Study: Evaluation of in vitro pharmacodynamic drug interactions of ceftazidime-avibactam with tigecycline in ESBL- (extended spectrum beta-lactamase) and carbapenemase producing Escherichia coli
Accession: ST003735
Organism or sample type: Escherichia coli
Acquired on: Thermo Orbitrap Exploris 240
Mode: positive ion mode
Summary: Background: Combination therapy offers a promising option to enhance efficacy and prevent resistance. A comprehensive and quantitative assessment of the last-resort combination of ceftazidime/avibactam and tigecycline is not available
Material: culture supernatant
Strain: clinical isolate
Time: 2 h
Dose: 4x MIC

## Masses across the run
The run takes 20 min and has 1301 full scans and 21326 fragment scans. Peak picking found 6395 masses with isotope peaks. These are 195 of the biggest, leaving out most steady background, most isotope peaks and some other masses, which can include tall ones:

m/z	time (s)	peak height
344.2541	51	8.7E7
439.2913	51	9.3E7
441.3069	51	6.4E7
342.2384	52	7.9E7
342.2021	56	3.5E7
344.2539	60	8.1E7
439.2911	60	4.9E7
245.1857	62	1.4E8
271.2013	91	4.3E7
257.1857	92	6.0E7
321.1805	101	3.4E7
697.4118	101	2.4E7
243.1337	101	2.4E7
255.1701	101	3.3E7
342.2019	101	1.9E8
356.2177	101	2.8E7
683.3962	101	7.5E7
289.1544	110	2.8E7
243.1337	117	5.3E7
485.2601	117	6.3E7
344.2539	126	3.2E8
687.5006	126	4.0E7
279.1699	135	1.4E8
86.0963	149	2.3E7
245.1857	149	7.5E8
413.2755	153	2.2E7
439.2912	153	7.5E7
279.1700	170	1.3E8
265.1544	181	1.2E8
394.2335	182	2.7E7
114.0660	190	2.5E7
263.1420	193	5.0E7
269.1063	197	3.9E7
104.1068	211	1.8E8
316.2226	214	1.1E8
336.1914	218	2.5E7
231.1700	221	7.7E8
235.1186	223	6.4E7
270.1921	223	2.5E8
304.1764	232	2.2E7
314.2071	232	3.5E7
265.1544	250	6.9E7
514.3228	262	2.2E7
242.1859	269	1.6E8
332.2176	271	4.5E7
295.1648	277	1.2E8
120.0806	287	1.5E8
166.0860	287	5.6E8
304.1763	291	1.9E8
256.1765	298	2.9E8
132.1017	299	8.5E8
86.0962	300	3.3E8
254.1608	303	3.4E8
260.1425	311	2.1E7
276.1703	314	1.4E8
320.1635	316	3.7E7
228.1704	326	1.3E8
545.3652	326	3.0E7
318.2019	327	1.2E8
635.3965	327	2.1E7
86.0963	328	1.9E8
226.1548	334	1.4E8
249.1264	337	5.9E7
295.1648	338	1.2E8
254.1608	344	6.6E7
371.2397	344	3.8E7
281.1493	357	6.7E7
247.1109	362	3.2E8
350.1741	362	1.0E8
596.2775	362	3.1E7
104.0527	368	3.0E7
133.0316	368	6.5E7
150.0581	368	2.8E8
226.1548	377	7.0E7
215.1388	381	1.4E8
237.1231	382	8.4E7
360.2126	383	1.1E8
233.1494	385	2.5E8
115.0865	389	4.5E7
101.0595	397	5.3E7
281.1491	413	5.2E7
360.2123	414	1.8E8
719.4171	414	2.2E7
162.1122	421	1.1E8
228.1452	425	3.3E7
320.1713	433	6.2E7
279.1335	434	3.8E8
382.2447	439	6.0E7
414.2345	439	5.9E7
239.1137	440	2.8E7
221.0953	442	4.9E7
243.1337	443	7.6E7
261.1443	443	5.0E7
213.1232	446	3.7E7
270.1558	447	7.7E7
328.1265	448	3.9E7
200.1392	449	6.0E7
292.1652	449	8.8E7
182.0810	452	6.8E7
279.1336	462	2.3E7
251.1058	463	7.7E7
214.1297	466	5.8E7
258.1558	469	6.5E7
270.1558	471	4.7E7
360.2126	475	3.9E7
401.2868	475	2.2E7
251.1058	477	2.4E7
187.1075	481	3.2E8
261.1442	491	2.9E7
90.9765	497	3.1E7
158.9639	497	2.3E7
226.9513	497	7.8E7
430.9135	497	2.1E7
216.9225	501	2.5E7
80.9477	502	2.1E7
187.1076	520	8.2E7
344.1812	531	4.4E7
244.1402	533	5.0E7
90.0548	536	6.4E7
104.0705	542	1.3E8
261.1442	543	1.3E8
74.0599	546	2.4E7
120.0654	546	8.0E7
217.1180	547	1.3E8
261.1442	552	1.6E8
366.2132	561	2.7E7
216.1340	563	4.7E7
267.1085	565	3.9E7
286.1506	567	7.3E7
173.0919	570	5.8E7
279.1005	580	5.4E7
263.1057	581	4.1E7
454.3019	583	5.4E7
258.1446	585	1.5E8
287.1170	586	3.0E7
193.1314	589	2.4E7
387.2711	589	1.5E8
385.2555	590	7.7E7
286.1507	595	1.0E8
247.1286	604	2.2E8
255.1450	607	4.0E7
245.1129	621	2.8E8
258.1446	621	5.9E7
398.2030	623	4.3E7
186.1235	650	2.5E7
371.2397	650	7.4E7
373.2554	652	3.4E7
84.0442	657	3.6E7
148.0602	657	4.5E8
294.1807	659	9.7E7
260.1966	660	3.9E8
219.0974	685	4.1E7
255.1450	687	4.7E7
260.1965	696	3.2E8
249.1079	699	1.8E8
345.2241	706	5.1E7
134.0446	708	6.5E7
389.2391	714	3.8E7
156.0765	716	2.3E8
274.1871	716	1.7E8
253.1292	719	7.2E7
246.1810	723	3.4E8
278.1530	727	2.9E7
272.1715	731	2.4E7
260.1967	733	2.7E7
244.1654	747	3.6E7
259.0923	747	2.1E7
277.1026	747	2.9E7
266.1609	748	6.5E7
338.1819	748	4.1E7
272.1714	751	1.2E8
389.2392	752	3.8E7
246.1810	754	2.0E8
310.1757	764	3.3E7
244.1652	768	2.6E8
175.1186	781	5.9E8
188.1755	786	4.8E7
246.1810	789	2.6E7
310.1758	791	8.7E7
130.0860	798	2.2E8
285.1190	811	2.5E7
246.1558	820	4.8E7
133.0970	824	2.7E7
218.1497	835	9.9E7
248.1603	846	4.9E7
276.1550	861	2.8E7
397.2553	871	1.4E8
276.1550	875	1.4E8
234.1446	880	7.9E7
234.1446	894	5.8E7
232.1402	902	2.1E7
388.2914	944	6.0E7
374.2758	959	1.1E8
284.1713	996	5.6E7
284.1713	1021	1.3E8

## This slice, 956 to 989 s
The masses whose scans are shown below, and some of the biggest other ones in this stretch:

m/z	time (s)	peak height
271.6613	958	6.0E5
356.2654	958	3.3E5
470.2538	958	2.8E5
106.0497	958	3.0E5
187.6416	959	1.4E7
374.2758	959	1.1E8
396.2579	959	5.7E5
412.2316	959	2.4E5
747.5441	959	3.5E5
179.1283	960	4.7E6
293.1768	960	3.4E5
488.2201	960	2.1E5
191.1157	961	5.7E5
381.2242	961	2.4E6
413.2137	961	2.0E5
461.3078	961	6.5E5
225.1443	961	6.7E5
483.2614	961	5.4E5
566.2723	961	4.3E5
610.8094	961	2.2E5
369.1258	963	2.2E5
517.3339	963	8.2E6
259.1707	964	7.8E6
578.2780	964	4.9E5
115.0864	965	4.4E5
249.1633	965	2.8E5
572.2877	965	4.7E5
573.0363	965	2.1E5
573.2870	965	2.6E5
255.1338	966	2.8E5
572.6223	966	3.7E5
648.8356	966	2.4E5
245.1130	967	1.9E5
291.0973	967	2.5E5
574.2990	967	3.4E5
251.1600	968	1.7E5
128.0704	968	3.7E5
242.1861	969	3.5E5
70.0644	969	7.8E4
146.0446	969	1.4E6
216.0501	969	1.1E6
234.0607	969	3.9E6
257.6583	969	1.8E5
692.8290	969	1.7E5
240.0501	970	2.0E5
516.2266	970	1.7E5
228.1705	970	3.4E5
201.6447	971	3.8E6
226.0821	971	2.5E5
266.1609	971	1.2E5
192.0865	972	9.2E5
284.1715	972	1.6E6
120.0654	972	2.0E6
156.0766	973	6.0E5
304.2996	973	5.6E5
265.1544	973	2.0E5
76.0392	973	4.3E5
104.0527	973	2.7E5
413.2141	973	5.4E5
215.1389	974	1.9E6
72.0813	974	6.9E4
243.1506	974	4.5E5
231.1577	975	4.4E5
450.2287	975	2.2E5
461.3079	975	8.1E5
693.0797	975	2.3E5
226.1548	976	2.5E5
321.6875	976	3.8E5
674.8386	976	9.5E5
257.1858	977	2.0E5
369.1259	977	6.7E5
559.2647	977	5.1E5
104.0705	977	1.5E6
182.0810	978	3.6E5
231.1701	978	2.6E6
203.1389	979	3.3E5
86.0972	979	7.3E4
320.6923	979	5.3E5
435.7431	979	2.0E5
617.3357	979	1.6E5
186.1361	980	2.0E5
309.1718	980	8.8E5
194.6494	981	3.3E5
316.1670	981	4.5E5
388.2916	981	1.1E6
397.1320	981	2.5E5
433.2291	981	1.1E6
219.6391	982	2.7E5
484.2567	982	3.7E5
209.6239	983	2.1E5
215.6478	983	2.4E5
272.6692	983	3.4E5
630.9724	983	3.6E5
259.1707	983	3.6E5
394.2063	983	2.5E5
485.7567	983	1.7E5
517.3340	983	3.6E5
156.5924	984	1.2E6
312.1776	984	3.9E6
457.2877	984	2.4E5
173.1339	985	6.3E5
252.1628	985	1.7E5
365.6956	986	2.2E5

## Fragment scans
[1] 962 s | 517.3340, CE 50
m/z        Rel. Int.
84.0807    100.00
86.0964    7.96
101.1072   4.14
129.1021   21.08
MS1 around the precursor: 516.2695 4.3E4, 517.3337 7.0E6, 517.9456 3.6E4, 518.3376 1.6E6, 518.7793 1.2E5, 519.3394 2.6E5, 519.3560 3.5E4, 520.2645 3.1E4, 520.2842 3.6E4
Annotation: Ion formula C23H45N6O7+; adduct and structure open. Confidence 1.00. Likely class: Polypeptides.
Peak formulas, by exact mass:
  129.1021 C6H13N2O+
  101.1072 C5H13N2+
  86.0964 C5H12N+
  84.0807 C5H10N+

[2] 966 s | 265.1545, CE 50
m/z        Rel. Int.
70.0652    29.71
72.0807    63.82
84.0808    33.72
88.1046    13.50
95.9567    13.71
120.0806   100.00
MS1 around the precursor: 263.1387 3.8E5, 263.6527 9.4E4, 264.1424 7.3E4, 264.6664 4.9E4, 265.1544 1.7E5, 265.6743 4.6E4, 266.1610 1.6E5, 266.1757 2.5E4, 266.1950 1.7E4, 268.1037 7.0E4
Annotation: Likely formula C14H20N2O3 ([M+H]+, ion C14H21N2O3+). Confidence 0.94. Likely class: Carboxylic acids and derivatives.
Peak formulas, by exact mass:
  120.0806 C8H10N+ (loss of C6H11NO3)
  84.0808 C5H10N+ (loss of C9H11NO3)
  72.0807 C4H10N+ (loss of C10H11NO3)
  70.0652 C4H8N+ (loss of C10H13NO3)

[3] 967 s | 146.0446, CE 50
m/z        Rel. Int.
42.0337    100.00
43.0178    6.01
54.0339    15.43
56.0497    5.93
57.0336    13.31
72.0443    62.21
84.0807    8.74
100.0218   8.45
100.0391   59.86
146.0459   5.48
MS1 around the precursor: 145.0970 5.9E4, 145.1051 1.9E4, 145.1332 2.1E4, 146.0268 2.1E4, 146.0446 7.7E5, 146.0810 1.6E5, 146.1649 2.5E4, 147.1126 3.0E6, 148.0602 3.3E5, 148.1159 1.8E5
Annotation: Ion formula C5H8NO4+; adduct and structure open. Confidence 1.00. Likely class: Carboxylic acids and derivatives.
Peak formulas, by exact mass:
  146.0459 C5H8NO4+ precursor
  100.0391 C4H6NO2+ (loss of CH2O2)
  72.0443 C3H6NO+ (loss of C2H2O3)
  57.0336 C3H5O+ (loss of C2H3NO3)
  56.0497 C3H6N+ (loss of C2H2O4)
  54.0339 C3H4N+ (loss of C2H4O4)
  43.0178 C2H3O+ (loss of C3H5NO3)
  42.0337 C2H4N+ (loss of C3H4O4)

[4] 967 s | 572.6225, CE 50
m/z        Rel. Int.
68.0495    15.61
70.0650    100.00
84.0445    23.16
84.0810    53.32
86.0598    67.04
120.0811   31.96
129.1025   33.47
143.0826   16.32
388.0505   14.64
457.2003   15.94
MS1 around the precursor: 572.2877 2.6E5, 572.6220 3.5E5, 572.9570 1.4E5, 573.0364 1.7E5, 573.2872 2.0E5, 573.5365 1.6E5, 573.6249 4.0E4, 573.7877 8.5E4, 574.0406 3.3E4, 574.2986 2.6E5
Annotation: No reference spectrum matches. No confident formula. Small ions: 129.1025 C6H13N2O+, 120.0811 C8H10N+, 86.0598 C4H8NO+, 84.0810 C5H10N+, 84.0445 C4H6NO+, 70.0650 C4H8N+, 68.0495 C4H6N+. The spectrum may be mixed.

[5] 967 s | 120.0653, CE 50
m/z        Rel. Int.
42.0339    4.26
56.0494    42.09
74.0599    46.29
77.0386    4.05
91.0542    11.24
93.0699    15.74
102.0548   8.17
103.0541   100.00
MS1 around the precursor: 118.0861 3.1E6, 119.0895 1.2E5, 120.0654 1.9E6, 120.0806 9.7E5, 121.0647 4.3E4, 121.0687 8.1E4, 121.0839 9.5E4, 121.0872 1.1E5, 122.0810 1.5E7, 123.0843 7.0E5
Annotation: Ion formula C4H10NO3+; adduct and structure open.

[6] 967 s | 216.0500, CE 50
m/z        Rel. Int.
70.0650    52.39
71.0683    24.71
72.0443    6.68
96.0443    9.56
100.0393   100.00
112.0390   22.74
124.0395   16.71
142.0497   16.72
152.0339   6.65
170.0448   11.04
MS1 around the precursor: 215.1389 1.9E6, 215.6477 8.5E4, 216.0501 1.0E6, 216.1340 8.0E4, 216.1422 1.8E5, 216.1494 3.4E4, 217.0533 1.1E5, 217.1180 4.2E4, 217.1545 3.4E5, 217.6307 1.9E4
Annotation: Ion formula C8H10NO6+; adduct and structure open. Confidence 1.00. Likely class: Carboxylic acids and derivatives.
Ranked candidates for C8H9NO6 [M+H]+:
  0.45 2-(2,5-dihydroxypyrrol-1-yl)butanedioic acid, O=C(O)CC(C(=O)O)n1c(O)ccc1O
  0.55 none of these
Peak formulas, by exact mass:
  170.0448 C7H8NO4+ (loss of CH2O2)
  152.0339 C7H6NO3+ (loss of CH2O2 + H2O)
  142.0497 C6H8NO3+ (loss of C2H2O3)
  124.0395 C6H6NO2+ (loss of C2H4O4)
  112.0390 C5H6NO2+ (loss of C3H4O4)
  100.0393 C4H6NO2+ (loss of C4H4O4)
  96.0443 C5H6NO+ (loss of C3H4O5)
  72.0443 C3H6NO+ (loss of C5H4O5)
  70.0650 C4H8N+ (loss of C4H2O6)

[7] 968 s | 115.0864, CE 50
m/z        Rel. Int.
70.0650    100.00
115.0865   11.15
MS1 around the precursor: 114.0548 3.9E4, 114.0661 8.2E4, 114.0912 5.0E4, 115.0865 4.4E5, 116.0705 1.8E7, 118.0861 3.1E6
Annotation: Ion formula C5H11N2O+; adduct and structure open. Confidence 1.00. Likely class: Carboxylic acids and derivatives.
Ranked candidates:
  0.27 3-aminopiperidin-2-one, NC1CCCNC1=O as [M+H]+
  0.27 Ornithine, NCCCC(N)C(=O)O as [M+H-H2O]+
  0.07 prolinamide, NC(=O)C1CCCN1 as [M+H]+
  0.39 none of these
Peak formulas, by exact mass:
  115.0865 C5H11N2O+ precursor
  70.0650 C4H8N+ (loss of CH3NO)

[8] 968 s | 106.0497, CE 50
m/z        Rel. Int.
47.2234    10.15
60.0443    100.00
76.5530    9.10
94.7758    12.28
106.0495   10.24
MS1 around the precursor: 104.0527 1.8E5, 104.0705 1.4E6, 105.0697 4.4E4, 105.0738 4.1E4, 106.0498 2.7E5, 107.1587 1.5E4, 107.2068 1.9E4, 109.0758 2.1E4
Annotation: Likely formula C3H7NO3 ([M+H]+, ion C3H8NO3+). Confidence 0.82. Likely class: Carboxylic acids and derivatives. This scan alone may not settle the call.
Ranked candidates for C3H7NO3 [M+H]+:
  0.31 SERINE, NC(CO)C(=O)O
  0.69 none of these
Peak formulas, by exact mass:
  106.0495 C3H8NO3+ precursor
  60.0443 C2H6NO+ (loss of CH2O2)

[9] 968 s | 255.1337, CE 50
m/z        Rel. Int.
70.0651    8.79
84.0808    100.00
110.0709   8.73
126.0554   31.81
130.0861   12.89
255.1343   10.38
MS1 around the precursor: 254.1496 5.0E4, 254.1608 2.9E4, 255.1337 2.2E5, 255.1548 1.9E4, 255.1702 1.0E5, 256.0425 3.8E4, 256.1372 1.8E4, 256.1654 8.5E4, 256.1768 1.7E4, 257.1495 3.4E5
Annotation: Tentative composition C12H19N2O4+. Confidence 0.88. Likely class: Carboxylic acids and derivatives.
Ranked candidates:
  0.37 Pyridosine, Cc1cc(=O)c(O)cn1CCCCC(N)C(=O)O as [M+H]+
  0.04 Cc1c(O)c(=O)ccn1CCCCC(N)C(=O)O as [M+H]+
  0.03 NC(CCCC[n+]1ccc(CO)c(O)c1)C(=O)O as [M]+
  0.56 none of these
Peak formulas, by exact mass:
  255.1343 C12H19N2O4+ precursor
  130.0861 C6H12NO2+ (loss of C6H7NO2)
  126.0554 C6H8NO2+ (loss of C6H11NO2)
  84.0808 C5H10N+ (loss of C7H9NO4)
  70.0651 C4H8N+ (loss of C8H11NO4)

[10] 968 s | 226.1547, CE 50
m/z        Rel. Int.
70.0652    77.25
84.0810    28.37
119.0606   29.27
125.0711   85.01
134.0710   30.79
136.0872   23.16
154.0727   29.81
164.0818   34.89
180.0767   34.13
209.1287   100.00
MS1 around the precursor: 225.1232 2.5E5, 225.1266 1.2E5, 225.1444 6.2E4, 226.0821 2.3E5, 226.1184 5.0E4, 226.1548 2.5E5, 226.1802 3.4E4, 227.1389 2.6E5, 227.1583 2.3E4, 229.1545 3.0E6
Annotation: Tentative composition C11H20N3O2+. Confidence 0.81. The spectrum may be mixed.
Peak formulas, by exact mass:
  209.1287 C11H17N2O2+ (loss of NH3)
  164.0818 C8H10N3O+
  154.0727 C7H10N2O2+•
  136.0872 C7H10N3+ (loss of C4H10O2)
  125.0711 C6H9N2O+ (loss of C5H11NO)
  119.0606 C7H7N2+
  84.0810 C5H10N+ (loss of C6H10N2O2)
  70.0652 C4H8N+ (loss of C7H12N2O2)

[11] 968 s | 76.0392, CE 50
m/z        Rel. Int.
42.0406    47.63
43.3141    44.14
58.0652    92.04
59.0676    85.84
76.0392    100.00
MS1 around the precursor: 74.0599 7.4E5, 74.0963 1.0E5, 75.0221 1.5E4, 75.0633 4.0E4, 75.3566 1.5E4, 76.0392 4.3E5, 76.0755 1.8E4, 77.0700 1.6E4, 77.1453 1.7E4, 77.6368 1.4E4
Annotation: Tentative composition C2H6NO2+. Much of the strong signal is not assigned to this ion.

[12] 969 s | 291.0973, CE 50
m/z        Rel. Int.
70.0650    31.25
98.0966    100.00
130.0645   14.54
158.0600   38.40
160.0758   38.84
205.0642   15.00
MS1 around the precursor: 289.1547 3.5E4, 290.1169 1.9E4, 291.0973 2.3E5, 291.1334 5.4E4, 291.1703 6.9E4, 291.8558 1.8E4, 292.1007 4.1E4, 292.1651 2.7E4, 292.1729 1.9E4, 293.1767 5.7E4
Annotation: Tentative composition C14H15N2O5+. Confidence 0.61.
Peak formulas, by exact mass:
  160.0758 C10H10NO+ (loss of C4H5NO4)
  158.0600 C10H8NO+ (loss of C4H7NO4)
  130.0645 C9H8N+ (loss of C5H7NO5)
  70.0650 C4H8N+

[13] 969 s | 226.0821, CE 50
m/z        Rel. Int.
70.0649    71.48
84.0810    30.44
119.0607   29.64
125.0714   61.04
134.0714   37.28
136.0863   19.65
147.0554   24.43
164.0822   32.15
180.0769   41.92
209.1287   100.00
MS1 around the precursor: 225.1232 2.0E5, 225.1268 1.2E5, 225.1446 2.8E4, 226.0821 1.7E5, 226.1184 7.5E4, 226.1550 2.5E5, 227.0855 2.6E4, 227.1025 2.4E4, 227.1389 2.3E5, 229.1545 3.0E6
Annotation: Likely formula C9H11N3O4 ([M+H]+, ion C9H12N3O4+). Confidence 0.87. The spectrum may be mixed.
Ranked candidates for C9H11N3O4 [M+H]+:
  0.09 3-[(3S)-3-amino-3-carboxypropyl]pyrazine-2-carboxylic acid, NC(CCc1nccnc1C(=O)O)C(=O)O
  0.03 2-[5-(2-aminoethyl)-1H-imidazol-2-yl]but-2-enedioic acid, NCCc1cnc(C(=CC(=O)O)C(=O)O)[nH]1
  0.88 none of these
Peak formulas, by exact mass:
  180.0769 C8H10N3O2+ (loss of CH2O2)
  164.0822 C8H10N3O+ (loss of CH2O3)
  147.0554 C8H7N2O+ (loss of CH5NO3)
  136.0863 C7H10N3+ (loss of C2H2O4)
  134.0714 C7H8N3+ (loss of C2H4O4)
  125.0714 C6H9N2O+ (loss of C3H3NO3)
  119.0607 C7H7N2+ (loss of C2H5NO4)
  84.0810 C5H10N+ (loss of C4H2N2O4)
  70.0649 C4H8N+ (loss of C5H4N2O4)

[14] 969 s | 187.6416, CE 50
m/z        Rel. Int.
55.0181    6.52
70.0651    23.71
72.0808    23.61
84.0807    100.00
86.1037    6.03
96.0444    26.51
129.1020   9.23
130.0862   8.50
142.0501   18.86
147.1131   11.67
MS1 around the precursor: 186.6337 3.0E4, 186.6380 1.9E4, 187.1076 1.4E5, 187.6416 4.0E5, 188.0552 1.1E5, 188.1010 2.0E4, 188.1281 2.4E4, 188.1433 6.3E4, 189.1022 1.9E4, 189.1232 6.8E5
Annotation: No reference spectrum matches. No confident formula.

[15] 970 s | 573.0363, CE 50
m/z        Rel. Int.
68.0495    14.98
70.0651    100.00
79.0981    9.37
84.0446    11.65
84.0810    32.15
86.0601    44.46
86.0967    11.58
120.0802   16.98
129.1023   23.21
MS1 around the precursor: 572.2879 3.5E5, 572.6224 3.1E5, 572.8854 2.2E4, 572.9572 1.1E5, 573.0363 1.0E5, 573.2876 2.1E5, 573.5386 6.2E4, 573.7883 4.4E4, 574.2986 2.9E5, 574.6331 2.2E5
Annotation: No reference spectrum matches. No confident formula. Small ions: 129.1023 C6H13N2O+, 86.0967 C5H12N+, 86.0601 C4H8NO+, 84.0810 C5H10N+, 84.0446 C4H6NO+, 70.0651 C4H8N+, 68.0495 C4H6N+. The spectrum may be mixed.

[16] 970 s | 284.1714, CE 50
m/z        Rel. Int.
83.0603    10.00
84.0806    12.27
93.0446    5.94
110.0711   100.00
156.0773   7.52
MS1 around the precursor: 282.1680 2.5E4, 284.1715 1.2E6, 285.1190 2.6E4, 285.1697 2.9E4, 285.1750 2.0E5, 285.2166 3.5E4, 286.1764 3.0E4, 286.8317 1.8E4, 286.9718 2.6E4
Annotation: [M+H]+ of C12H21N5O3; a weak lead is Histidinyl-Lysine, NCCCCC(NC(=O)C(N)Cc1c[nH]cn1)C(=O)O or something close to it. Confidence 0.51. Likely class: Carboxylic acids and derivatives.
Ranked candidates for C12H21N5O3 [M+H]+:
  0.33 Histidinyl-Lysine, NCCCCC(NC(=O)C(N)Cc1c[nH]cn1)C(=O)O
  0.14 lysylhistidine, NCCCCC(N)C(=O)NC(Cc1cnc[nH]1)C(=O)O
  0.53 none of these
Peak formulas, by exact mass:
  156.0773 C6H10N3O2+ (loss of C6H12N2O)
  110.0711 C5H8N3+ (loss of C7H14N2O3)
  93.0446 C5H5N2+ (loss of C7H17N3O3)
  84.0806 C5H10N+
  83.0603 C4H7N2+

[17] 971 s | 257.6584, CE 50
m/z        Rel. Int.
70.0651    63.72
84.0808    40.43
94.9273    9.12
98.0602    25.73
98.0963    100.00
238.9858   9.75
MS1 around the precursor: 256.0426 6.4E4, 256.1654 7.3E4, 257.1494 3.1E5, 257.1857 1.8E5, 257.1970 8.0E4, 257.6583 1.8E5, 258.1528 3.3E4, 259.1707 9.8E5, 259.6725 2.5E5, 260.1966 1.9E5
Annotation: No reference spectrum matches. No confident formula. The spectrum may be mixed.

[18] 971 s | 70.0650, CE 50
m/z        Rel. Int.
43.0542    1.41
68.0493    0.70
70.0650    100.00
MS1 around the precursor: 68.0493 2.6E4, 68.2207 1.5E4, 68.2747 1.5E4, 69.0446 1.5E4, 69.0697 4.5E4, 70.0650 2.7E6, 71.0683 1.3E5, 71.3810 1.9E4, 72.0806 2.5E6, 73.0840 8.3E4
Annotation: Comes out with scan 6, whose fragments include this mass, so it may be a piece broken off in the ion source. Without that clue: Ion formula C4H8N+; adduct and structure open. Confidence 0.99.
Peak formulas, by exact mass:
  70.0650 C4H8N+ precursor
  43.0542 C3H7+ (loss of HCN)

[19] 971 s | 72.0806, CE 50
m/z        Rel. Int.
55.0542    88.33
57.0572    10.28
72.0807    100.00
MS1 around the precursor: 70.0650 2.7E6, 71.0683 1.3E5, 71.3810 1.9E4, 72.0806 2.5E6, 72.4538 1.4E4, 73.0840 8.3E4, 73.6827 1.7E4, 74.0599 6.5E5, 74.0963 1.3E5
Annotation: Ion formula C4H10N+; adduct and structure open. Possibly formed in the source. Confidence 1.00.
Peak formulas, by exact mass:
  72.0807 C4H10N+ precursor
  55.0542 C4H7+ (loss of NH3)

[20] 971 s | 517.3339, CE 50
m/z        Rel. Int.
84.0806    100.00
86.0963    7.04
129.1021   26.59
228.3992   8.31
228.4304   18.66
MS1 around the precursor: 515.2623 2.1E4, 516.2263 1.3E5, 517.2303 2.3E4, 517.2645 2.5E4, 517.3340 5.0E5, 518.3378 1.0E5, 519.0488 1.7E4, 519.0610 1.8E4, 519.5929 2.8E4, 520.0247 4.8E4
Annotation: Likely formula C23H44N6O7 ([M+H]+, ion C23H45N6O7+). Confidence 1.00. Likely class: Polypeptides.
Ranked candidates for C23H44N6O7 [M+H]+:
  0.06 CCC(C)C(NC(=O)C(CCCCN)NC(=O)C(N)CCCCN)C(=O)NC(CCC(=O)O)C(=O)O (in silico)
  0.04 CC(C)CC(NC(=O)C(CCCCN)NC(=O)C(N)CCCCN)C(=O)NC(CCC(=O)O)C(=O)O (in silico)
  0.90 none of these
Peak formulas, by exact mass:
  129.1021 C6H13N2O+
  86.0963 C5H12N+
  84.0806 C5H10N+

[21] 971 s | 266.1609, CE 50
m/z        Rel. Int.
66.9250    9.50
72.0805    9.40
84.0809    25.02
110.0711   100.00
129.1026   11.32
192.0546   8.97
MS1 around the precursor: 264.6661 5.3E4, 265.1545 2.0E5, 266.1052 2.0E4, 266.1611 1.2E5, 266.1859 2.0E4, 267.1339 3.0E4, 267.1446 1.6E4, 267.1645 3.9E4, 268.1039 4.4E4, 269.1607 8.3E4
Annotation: Ion formula C12H20N5O2+; adduct and structure open. This ion alone may not settle the call. Confidence 0.98.
Peak formulas, by exact mass:
  129.1026 C6H13N2O+ (loss of C6H7N3O)
  110.0711 C5H8N3+ (loss of C7H12N2O2)
  84.0809 C5H10N+ (loss of C7H10N4O2)
  72.0805 C4H10N+ (loss of C8H10N4O2)

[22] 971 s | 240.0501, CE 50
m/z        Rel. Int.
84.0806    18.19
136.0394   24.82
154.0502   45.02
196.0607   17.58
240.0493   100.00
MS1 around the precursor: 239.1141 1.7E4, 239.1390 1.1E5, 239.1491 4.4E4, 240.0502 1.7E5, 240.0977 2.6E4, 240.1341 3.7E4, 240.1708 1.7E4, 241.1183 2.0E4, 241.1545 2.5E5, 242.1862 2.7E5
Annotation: Likely formula C10H9NO6 ([M+H]+, ion C10H10NO6+). Confidence 0.72.
Ranked candidates for C10H9NO6 [M+H]+:
  0.09 3-[(4-nitrophenyl)methoxy]-3-oxopropanoic acid, O=C(O)CC(=O)OCc1ccc([N+](=O)[O-])cc1
  0.04 O=C(O)CC(=O)Nc1ccc(O)c(C(=O)O)c1 (in silico)
  0.87 none of these
Peak formulas, by exact mass:
  240.0493 C10H10NO6+ precursor
  196.0607 C9H10NO4+ (loss of CO2)
  154.0502 C7H8NO3+ (loss of C3H2O3)
  136.0394 C7H6NO2+ (loss of C3H4O4)

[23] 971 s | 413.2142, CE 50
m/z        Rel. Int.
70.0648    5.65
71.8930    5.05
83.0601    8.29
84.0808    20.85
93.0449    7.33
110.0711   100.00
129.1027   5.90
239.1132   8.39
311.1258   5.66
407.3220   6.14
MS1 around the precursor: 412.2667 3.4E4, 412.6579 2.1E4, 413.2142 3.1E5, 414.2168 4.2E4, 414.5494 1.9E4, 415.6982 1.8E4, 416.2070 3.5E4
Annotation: [M+H]+ of C17H28N6O6; a weak lead is NCCCCC(NC(=O)C(N)Cc1cnc[nH]1)C(=O)NC(CCC(=O)O)C(=O)O or something close to it. Confidence 0.59. Likely class: Polypeptides.
Peak formulas, by exact mass:
  311.1258 C15H15N6O2+
  239.1132 C10H15N4O3+ (loss of C7H14N2O3)
  129.1027 C6H13N2O+
  110.0711 C5H8N3+
  93.0449 C5H5N2+
  84.0808 C5H10N+
  83.0601 C4H7N2+
  70.0648 C4H8N+

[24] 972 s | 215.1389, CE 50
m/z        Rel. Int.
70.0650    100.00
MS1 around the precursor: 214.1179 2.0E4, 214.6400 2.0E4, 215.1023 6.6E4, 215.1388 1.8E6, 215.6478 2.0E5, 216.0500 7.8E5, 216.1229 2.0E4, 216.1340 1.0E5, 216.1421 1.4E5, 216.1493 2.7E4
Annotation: Likely H-Pro-Val-OH, CC(C)C(NC(=O)C1CCCN1)C(=O)O or a close isomer (C10H18N2O3, [M+H]+). Confidence 0.78. Likely class: Carboxylic acids and derivatives.
Peak formulas, by exact mass:
  70.0650 C4H8N+ (loss of C6H11NO3)

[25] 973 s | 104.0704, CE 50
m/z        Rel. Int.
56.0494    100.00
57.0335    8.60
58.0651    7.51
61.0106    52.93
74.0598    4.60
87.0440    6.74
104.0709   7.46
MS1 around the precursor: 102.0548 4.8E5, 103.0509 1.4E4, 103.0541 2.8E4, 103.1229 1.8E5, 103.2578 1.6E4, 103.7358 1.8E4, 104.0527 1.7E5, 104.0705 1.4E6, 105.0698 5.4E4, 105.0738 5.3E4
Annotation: Likely formula C4H9NO2 ([M+H]+, ion C4H10NO2+). Confidence 0.86.
Ranked candidates for C4H9NO2 [M+H]+:
  0.11 (3-aminooxetan-3-yl)methanol, NC1(CO)COC1
  0.89 none of these
Peak formulas, by exact mass:
  104.0709 C4H10NO2+ precursor
  87.0440 C4H7O2+ (loss of NH3)
  74.0598 C3H8NO+ (loss of CH2O)
  58.0651 C3H8N+ (loss of CH2O2)
  57.0335 C3H5O+ (loss of CH5NO)
  56.0494 C3H6N+ (loss of CH4O2)

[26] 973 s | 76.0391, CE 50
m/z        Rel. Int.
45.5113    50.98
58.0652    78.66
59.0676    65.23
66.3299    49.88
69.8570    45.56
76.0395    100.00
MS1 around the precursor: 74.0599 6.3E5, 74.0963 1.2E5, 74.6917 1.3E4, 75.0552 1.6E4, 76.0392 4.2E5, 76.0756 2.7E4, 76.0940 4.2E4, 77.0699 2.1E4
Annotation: Tentative composition C2H6NO2+. Much of the strong signal is not assigned to this ion.

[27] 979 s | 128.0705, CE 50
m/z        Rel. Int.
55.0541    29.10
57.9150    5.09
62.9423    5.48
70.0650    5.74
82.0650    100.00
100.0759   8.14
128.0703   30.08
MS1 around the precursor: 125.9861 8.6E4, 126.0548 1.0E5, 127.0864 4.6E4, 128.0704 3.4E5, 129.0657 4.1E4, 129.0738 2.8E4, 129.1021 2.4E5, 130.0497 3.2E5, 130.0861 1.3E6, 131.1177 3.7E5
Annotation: Ion formula C6H10NO2+; adduct and structure open. Confidence 1.00.
Peak formulas, by exact mass:
  128.0703 C6H10NO2+ precursor
  100.0759 C5H10NO+ (loss of CO)
  82.0650 C5H8N+ (loss of CH2O2)
  70.0650 C4H8N+ (loss of C2H2O2)
  55.0541 C4H7+ (loss of C2H3NO2)

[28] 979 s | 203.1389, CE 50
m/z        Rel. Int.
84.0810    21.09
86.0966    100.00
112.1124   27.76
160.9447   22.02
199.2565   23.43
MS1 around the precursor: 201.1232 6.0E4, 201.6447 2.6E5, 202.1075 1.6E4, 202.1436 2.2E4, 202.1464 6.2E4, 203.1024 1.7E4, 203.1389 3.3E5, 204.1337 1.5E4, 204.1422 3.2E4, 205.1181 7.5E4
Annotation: Ion formula C9H19N2O3+; adduct and structure open. Confidence 0.96. Likely class: Carboxylic acids and derivatives.
Ranked candidates for C9H18N2O3 [M+H]+:
  0.10 Leu-ala, CC(C)CC(N)C(=O)NC(C)C(=O)O
  0.04 Ala-Ile, CCC(C)C(NC(=O)C(C)N)C(=O)O
  0.86 none of these
Peak formulas, by exact mass:
  112.1124 C7H14N+ (loss of C2H5NO3)
  86.0966 C5H12N+ (loss of C4H7NO3)
  84.0810 C5H10N+ (loss of C4H9NO3)

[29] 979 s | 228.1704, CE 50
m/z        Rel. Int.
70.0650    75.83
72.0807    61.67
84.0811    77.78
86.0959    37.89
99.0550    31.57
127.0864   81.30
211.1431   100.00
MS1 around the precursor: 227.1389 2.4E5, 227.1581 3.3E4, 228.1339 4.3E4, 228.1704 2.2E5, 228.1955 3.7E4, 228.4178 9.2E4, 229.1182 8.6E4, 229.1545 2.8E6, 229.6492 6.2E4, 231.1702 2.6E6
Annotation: Ion formula C11H22N3O2+; adduct and structure open. Confidence 0.97.
Peak formulas, by exact mass:
  211.1431 C11H19N2O2+ (loss of NH3)
  127.0864 C6H11N2O+ (loss of C5H11NO)
  99.0550 C4H7N2O+ (loss of C7H15NO)
  86.0959 C5H12N+ (loss of C6H10N2O2)
  84.0811 C5H10N+ (loss of C6H12N2O2)
  72.0807 C4H10N+ (loss of C7H12N2O2)
  70.0650 C4H8N+ (loss of C7H14N2O2)

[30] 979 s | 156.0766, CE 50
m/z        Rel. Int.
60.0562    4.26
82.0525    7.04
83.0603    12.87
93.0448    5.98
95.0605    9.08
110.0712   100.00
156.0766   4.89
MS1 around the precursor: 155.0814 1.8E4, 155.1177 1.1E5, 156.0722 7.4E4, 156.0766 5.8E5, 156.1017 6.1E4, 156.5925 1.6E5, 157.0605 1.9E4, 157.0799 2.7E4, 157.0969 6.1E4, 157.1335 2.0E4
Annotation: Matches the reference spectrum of histidine. Formula C6H9N3O2, ion [M+H]+, structure NC(Cc1cnc[nH]1)C(=O)O. Compound class: Carboxylic acids and derivatives.
Peak formulas, by exact mass:
  156.0766 C6H10N3O2+ precursor
  110.0712 C5H8N3+ histidine immonium
  95.0605 C5H7N2+ (loss of CH3NO2)
  93.0448 C5H5N2+ (loss of CH5NO2)
  83.0603 C4H7N2+ (*Cc1cnc[nH]1)

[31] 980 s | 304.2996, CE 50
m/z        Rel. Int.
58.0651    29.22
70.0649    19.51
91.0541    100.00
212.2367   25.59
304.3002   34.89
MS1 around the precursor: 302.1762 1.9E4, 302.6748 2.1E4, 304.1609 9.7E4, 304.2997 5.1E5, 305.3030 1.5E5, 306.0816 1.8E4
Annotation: Ion formula C21H38N+; adduct and structure open. Confidence 1.00. Likely class: Benzene and substituted derivatives.
Peak formulas, by exact mass:
  304.3002 C21H38N+ precursor
  212.2367 C14H30N+ (loss of C7H8)
  91.0541 C7H7+
  70.0649 C4H8N+
  58.0651 C3H8N+

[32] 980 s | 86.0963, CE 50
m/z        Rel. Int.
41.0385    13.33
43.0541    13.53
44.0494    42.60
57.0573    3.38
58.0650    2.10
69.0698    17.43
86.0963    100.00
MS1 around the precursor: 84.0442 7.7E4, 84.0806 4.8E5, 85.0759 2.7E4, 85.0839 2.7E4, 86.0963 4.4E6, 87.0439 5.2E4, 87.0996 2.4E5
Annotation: Ion formula C5H12N+; adduct and structure open. Possibly formed in the source. Confidence 1.00.
Peak formulas, by exact mass:
  86.0963 C5H12N+ precursor
  69.0698 C5H9+ (loss of NH3)
  58.0650 C3H8N+ (loss of C2H4)
  44.0494 C2H6N+ (loss of C3H6)
  43.0541 C3H7+ (loss of C2H5N)
  41.0385 C3H5+ (loss of C2H7N)

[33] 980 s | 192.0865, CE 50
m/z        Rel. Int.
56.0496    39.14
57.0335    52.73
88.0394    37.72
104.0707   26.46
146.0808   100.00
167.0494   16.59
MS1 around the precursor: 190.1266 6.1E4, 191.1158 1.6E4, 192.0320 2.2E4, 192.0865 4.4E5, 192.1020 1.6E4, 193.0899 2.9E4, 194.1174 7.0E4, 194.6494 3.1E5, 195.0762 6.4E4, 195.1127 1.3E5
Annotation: Likely formula C7H13NO5 ([M+H]+, ion C7H14NO5+). Confidence 0.97. Likely class: Carboxylic acids and derivatives.
Ranked candidates for C7H13NO5 [M+H]+:
  0.34 CC1(C(=O)O)NC(CO)(CO)CO1
  0.66 none of these
Peak formulas, by exact mass:
  146.0808 C6H12NO3+ (loss of CH2O2)
  104.0707 C4H10NO2+ (loss of C3H4O3)
  88.0394 C3H6NO2+ (loss of C4H8O3)
  57.0335 C3H5O+ (loss of C4H9NO4)
  56.0496 C3H6N+ (loss of C4H8O5)

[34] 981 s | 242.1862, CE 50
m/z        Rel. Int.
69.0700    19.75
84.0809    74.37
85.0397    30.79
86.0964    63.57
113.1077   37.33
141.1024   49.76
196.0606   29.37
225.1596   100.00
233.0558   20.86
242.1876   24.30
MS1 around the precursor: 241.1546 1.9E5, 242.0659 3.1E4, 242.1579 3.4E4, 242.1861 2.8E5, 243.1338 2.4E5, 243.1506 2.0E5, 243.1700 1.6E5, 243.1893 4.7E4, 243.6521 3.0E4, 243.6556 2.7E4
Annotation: Likely formula C12H23N3O2 ([M+H]+, ion C12H24N3O2+). Confidence 0.72.
Ranked candidates for C12H23N3O2 [M+H]+:
  0.34 3-(4-aminobutyl)-6-(2-methylpropyl)piperazine-2,5-dione, CC(C)CC1NC(=O)C(CCCCN)NC1=O
  0.12 3-(4-aminobutyl)-6-[(2S)-butan-2-yl]piperazine-2,5-dione, CCC(C)C1NC(=O)C(CCCCN)NC1=O (in silico)
  0.54 none of these
Peak formulas, by exact mass:
  242.1876 C12H24N3O2+ precursor
  225.1596 C12H21N2O2+ (loss of NH3)
  141.1024 C7H13N2O+ (loss of C5H11NO)
  113.1077 C6H13N2+ (loss of C6H11NO2)
  86.0964 C5H12N+ (loss of C7H12N2O2)
  85.0397 C3H5N2O+ (loss of C9H19NO)
  84.0809 C5H10N+ (loss of C7H14N2O2)
  69.0700 C5H9+ (loss of C7H15N3O2)

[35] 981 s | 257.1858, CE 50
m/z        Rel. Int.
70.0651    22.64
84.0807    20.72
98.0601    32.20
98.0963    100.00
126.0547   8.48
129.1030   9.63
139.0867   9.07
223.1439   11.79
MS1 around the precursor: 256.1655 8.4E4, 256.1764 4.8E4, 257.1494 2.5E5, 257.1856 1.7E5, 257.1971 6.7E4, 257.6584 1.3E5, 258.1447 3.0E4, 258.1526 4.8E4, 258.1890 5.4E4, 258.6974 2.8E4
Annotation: Ion formula C13H25N2O3+; adduct and structure open. Confidence 0.97.
Peak formulas, by exact mass:
  223.1439 C12H19N2O2+
  139.0867 C7H11N2O+ (loss of C6H14O2)
  129.1030 C6H13N2O+ (loss of C7H12O2)
  126.0547 C6H8NO2+ (loss of C7H17NO)
  98.0963 C6H12N+ (loss of C7H13NO3)
  98.0601 C5H8NO+ (loss of C8H17NO2)
  84.0807 C5H10N+ (loss of C8H15NO3)
  70.0651 C4H8N+ (loss of C9H17NO3)

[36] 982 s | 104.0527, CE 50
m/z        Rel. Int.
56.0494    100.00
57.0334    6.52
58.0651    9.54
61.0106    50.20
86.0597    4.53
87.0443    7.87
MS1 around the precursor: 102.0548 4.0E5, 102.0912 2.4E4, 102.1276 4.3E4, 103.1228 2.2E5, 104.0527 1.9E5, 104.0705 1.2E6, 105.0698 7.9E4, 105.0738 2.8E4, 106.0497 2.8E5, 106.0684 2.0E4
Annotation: Ion formula C4H10NS+; adduct and structure open. Possibly formed in the source. Confidence 1.00.
Peak formulas, by exact mass:
  61.0106 C2H5S+ (loss of C2H5N)
  58.0651 C3H8N+ (loss of CH2S)
  56.0494 C3H6N+ (loss of CH4S)

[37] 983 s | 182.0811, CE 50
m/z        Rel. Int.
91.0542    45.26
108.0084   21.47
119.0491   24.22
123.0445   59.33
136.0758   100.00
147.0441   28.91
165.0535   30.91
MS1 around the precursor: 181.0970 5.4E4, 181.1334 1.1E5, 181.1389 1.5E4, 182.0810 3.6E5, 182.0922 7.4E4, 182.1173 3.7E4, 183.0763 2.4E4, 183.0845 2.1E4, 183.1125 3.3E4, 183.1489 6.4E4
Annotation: Putatively Tyrosine (C9H11NO3, [M+H]+): NC(Cc1ccc(O)cc1)C(=O)O Isomers are not excluded. (Organic acids and derivatives / Carboxylic acids and derivatives).
Peak formulas, by exact mass:
  165.0535 C9H9O3+ (loss of NH3)
  147.0441 C9H7O2+ (loss of H2O + NH3)
  136.0758 C8H10NO+ (loss of CH2O2)
  123.0445 C7H7O2+ (loss of C2H5NO)
  119.0491 C8H7O+ (loss of CH5NO2)
  91.0542 C7H7+ (loss of C2H5NO3)

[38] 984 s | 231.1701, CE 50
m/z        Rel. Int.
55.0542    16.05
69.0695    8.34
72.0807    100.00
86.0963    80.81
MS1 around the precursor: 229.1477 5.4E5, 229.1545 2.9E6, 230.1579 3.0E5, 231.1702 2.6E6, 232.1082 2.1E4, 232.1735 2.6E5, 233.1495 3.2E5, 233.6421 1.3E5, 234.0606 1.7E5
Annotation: Putatively ValylIsoleucine (C11H22N2O3, [M+H]+): CCC(C)C(NC(=O)C(N)C(C)C)C(=O)O Stereochemistry is not determined. Compound class: Carboxylic acids and derivatives.
Peak formulas, by exact mass:
  86.0963 C5H12N+ (loss of C6H11NO3)
  72.0807 C4H10N+ (loss of C7H13NO3)
  55.0542 C4H7+ (loss of C7H16N2O3)

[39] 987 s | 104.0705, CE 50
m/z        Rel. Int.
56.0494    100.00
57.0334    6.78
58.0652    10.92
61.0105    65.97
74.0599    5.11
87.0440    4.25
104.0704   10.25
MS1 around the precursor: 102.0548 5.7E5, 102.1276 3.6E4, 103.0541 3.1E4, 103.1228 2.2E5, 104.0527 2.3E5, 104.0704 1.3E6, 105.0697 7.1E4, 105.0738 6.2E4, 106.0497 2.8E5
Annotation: Likely formula C4H9NO2 ([M+H]+, ion C4H10NO2+). Confidence 0.86.
Ranked candidates for C4H9NO2 [M+H]+:
  0.11 (3-aminooxetan-3-yl)methanol, NC1(CO)COC1
  0.89 none of these
Peak formulas, by exact mass:
  104.0704 C4H10NO2+ precursor
  87.0440 C4H7O2+ (loss of NH3)
  74.0599 C3H8NO+ (loss of CH2O)
  58.0652 C3H8N+ (loss of CH2O2)
  57.0334 C3H5O+ (loss of CH5NO)
  56.0494 C3H6N+ (loss of CH4O2)

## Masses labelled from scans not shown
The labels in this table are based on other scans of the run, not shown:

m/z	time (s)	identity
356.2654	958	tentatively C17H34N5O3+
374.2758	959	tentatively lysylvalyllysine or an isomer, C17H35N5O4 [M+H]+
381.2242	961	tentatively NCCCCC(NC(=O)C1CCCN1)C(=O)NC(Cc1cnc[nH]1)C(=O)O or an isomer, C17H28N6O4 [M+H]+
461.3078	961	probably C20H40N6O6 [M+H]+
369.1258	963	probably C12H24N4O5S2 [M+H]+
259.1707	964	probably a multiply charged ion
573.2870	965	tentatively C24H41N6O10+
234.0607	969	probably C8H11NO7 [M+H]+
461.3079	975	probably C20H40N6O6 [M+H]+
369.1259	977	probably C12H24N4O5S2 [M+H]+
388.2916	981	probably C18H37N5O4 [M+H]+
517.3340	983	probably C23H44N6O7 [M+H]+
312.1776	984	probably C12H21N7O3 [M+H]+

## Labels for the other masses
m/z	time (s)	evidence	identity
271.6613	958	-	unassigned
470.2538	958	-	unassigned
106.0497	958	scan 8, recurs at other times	probably C3H7NO3 [M+H]+ (perhaps background, or a peak's tail)
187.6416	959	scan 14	unassigned
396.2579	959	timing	probably [M+Na]+ of the molecule that gives 374.2758 (tentatively lysylvalyllysine or an isomer)
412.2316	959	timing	probably [M+K]+ of the molecule that gives 374.2758 (tentatively lysylvalyllysine or an isomer)
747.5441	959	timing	probably [2M+H]+ of the molecule that gives 374.2758 (tentatively lysylvalyllysine or an isomer)
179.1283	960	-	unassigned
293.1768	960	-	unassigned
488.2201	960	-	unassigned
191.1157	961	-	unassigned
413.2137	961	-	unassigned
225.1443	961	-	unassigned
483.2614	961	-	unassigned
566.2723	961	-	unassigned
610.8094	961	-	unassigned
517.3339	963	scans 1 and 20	probably C23H44N6O7 [M+H]+
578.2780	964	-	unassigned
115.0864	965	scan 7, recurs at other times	C5H11N2O+ (perhaps background, or a peak's tail)
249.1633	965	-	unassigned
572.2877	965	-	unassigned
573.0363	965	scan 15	unassigned
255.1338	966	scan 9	tentatively C12H19N2O4+
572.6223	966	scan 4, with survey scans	probably an isotope peak of 572.2877
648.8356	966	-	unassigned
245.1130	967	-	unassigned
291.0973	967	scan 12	tentatively C14H15N2O5+
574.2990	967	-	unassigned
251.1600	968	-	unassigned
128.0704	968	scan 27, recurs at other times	C6H10NO2+ (perhaps background, or a peak's tail)
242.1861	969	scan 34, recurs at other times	probably C12H23N3O2 [M+H]+ (perhaps background, or a peak's tail)
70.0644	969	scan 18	C4H8N+
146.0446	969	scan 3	C5H8NO4+
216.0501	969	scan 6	C8H10NO6+
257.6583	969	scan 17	unassigned
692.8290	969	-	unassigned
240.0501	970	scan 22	probably C10H9NO6 [M+H]+
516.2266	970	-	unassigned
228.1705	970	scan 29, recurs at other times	C11H22N3O2+ (perhaps background, or a peak's tail)
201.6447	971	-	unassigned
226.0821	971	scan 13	probably C9H11N3O4 [M+H]+ (the spectrum may be mixed)
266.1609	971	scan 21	probably C12H20N5O2+
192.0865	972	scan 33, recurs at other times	probably C7H13NO5 [M+H]+ (perhaps background, or a peak's tail)
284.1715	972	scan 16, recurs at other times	tentatively Histidinyl-Lysine or an isomer, C12H21N5O3 [M+H]+ (perhaps background, or a peak's tail)
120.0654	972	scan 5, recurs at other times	probably C4H10NO3+ (perhaps background, or a peak's tail)
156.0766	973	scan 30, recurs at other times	putatively histidine, C6H9N3O2 [M+H]+ (perhaps background, or a peak's tail)
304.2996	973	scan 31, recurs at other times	C21H38N+ (perhaps background, or a peak's tail)
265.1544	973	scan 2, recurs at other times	probably C14H20N2O3 [M+H]+ (perhaps background, or a peak's tail)
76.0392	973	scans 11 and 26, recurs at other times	tentatively C2H6NO2+ (the spectrum may be mixed) (perhaps background, or a peak's tail)
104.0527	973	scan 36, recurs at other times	C4H10NS+ (perhaps background, or a peak's tail)
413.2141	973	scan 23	tentatively NCCCCC(NC(=O)C(N)Cc1cnc[nH]1)C(=O)NC(CCC(=O)O)C(=O)O or an isomer, C17H28N6O6 [M+H]+
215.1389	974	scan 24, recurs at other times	likely H-Pro-Val-OH or an isomer, C10H18N2O3 [M+H]+ (perhaps background, or a peak's tail)
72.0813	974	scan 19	C4H10N+
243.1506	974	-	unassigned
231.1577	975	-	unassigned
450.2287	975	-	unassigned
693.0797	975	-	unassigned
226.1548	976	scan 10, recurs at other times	tentatively C11H20N3O2+ (the spectrum may be mixed) (perhaps background, or a peak's tail)
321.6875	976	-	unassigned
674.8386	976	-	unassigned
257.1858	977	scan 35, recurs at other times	C13H25N2O3+ (perhaps background, or a peak's tail)
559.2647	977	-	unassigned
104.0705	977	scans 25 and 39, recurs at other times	probably C4H9NO2 [M+H]+ (perhaps background, or a peak's tail)
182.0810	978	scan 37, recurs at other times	putatively Tyrosine, C9H11NO3 [M+H]+ (perhaps background, or a peak's tail)
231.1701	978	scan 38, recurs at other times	putatively ValylIsoleucine or an isomer, C11H22N2O3 [M+H]+ (perhaps background, or a peak's tail)
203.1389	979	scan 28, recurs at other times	C9H19N2O3+ (perhaps background, or a peak's tail)
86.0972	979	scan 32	C5H12N+
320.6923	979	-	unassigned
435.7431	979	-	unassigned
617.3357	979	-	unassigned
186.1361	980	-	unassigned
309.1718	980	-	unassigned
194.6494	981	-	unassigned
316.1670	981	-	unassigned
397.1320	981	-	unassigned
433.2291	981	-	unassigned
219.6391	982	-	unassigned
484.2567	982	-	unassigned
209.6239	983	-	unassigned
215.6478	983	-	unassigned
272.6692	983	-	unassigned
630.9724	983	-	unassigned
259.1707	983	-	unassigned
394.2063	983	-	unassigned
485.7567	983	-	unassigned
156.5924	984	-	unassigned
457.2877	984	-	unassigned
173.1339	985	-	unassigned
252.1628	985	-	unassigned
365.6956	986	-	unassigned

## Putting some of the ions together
- At 959 s, 4 masses probably come from one molecule, tentatively lysylvalyllysine or an isomer (C17H35N5O4): 374.2758 [M+H]+, 396.2579 [M+Na]+, 412.2316 [M+K]+ and 747.5441 [2M+H]+.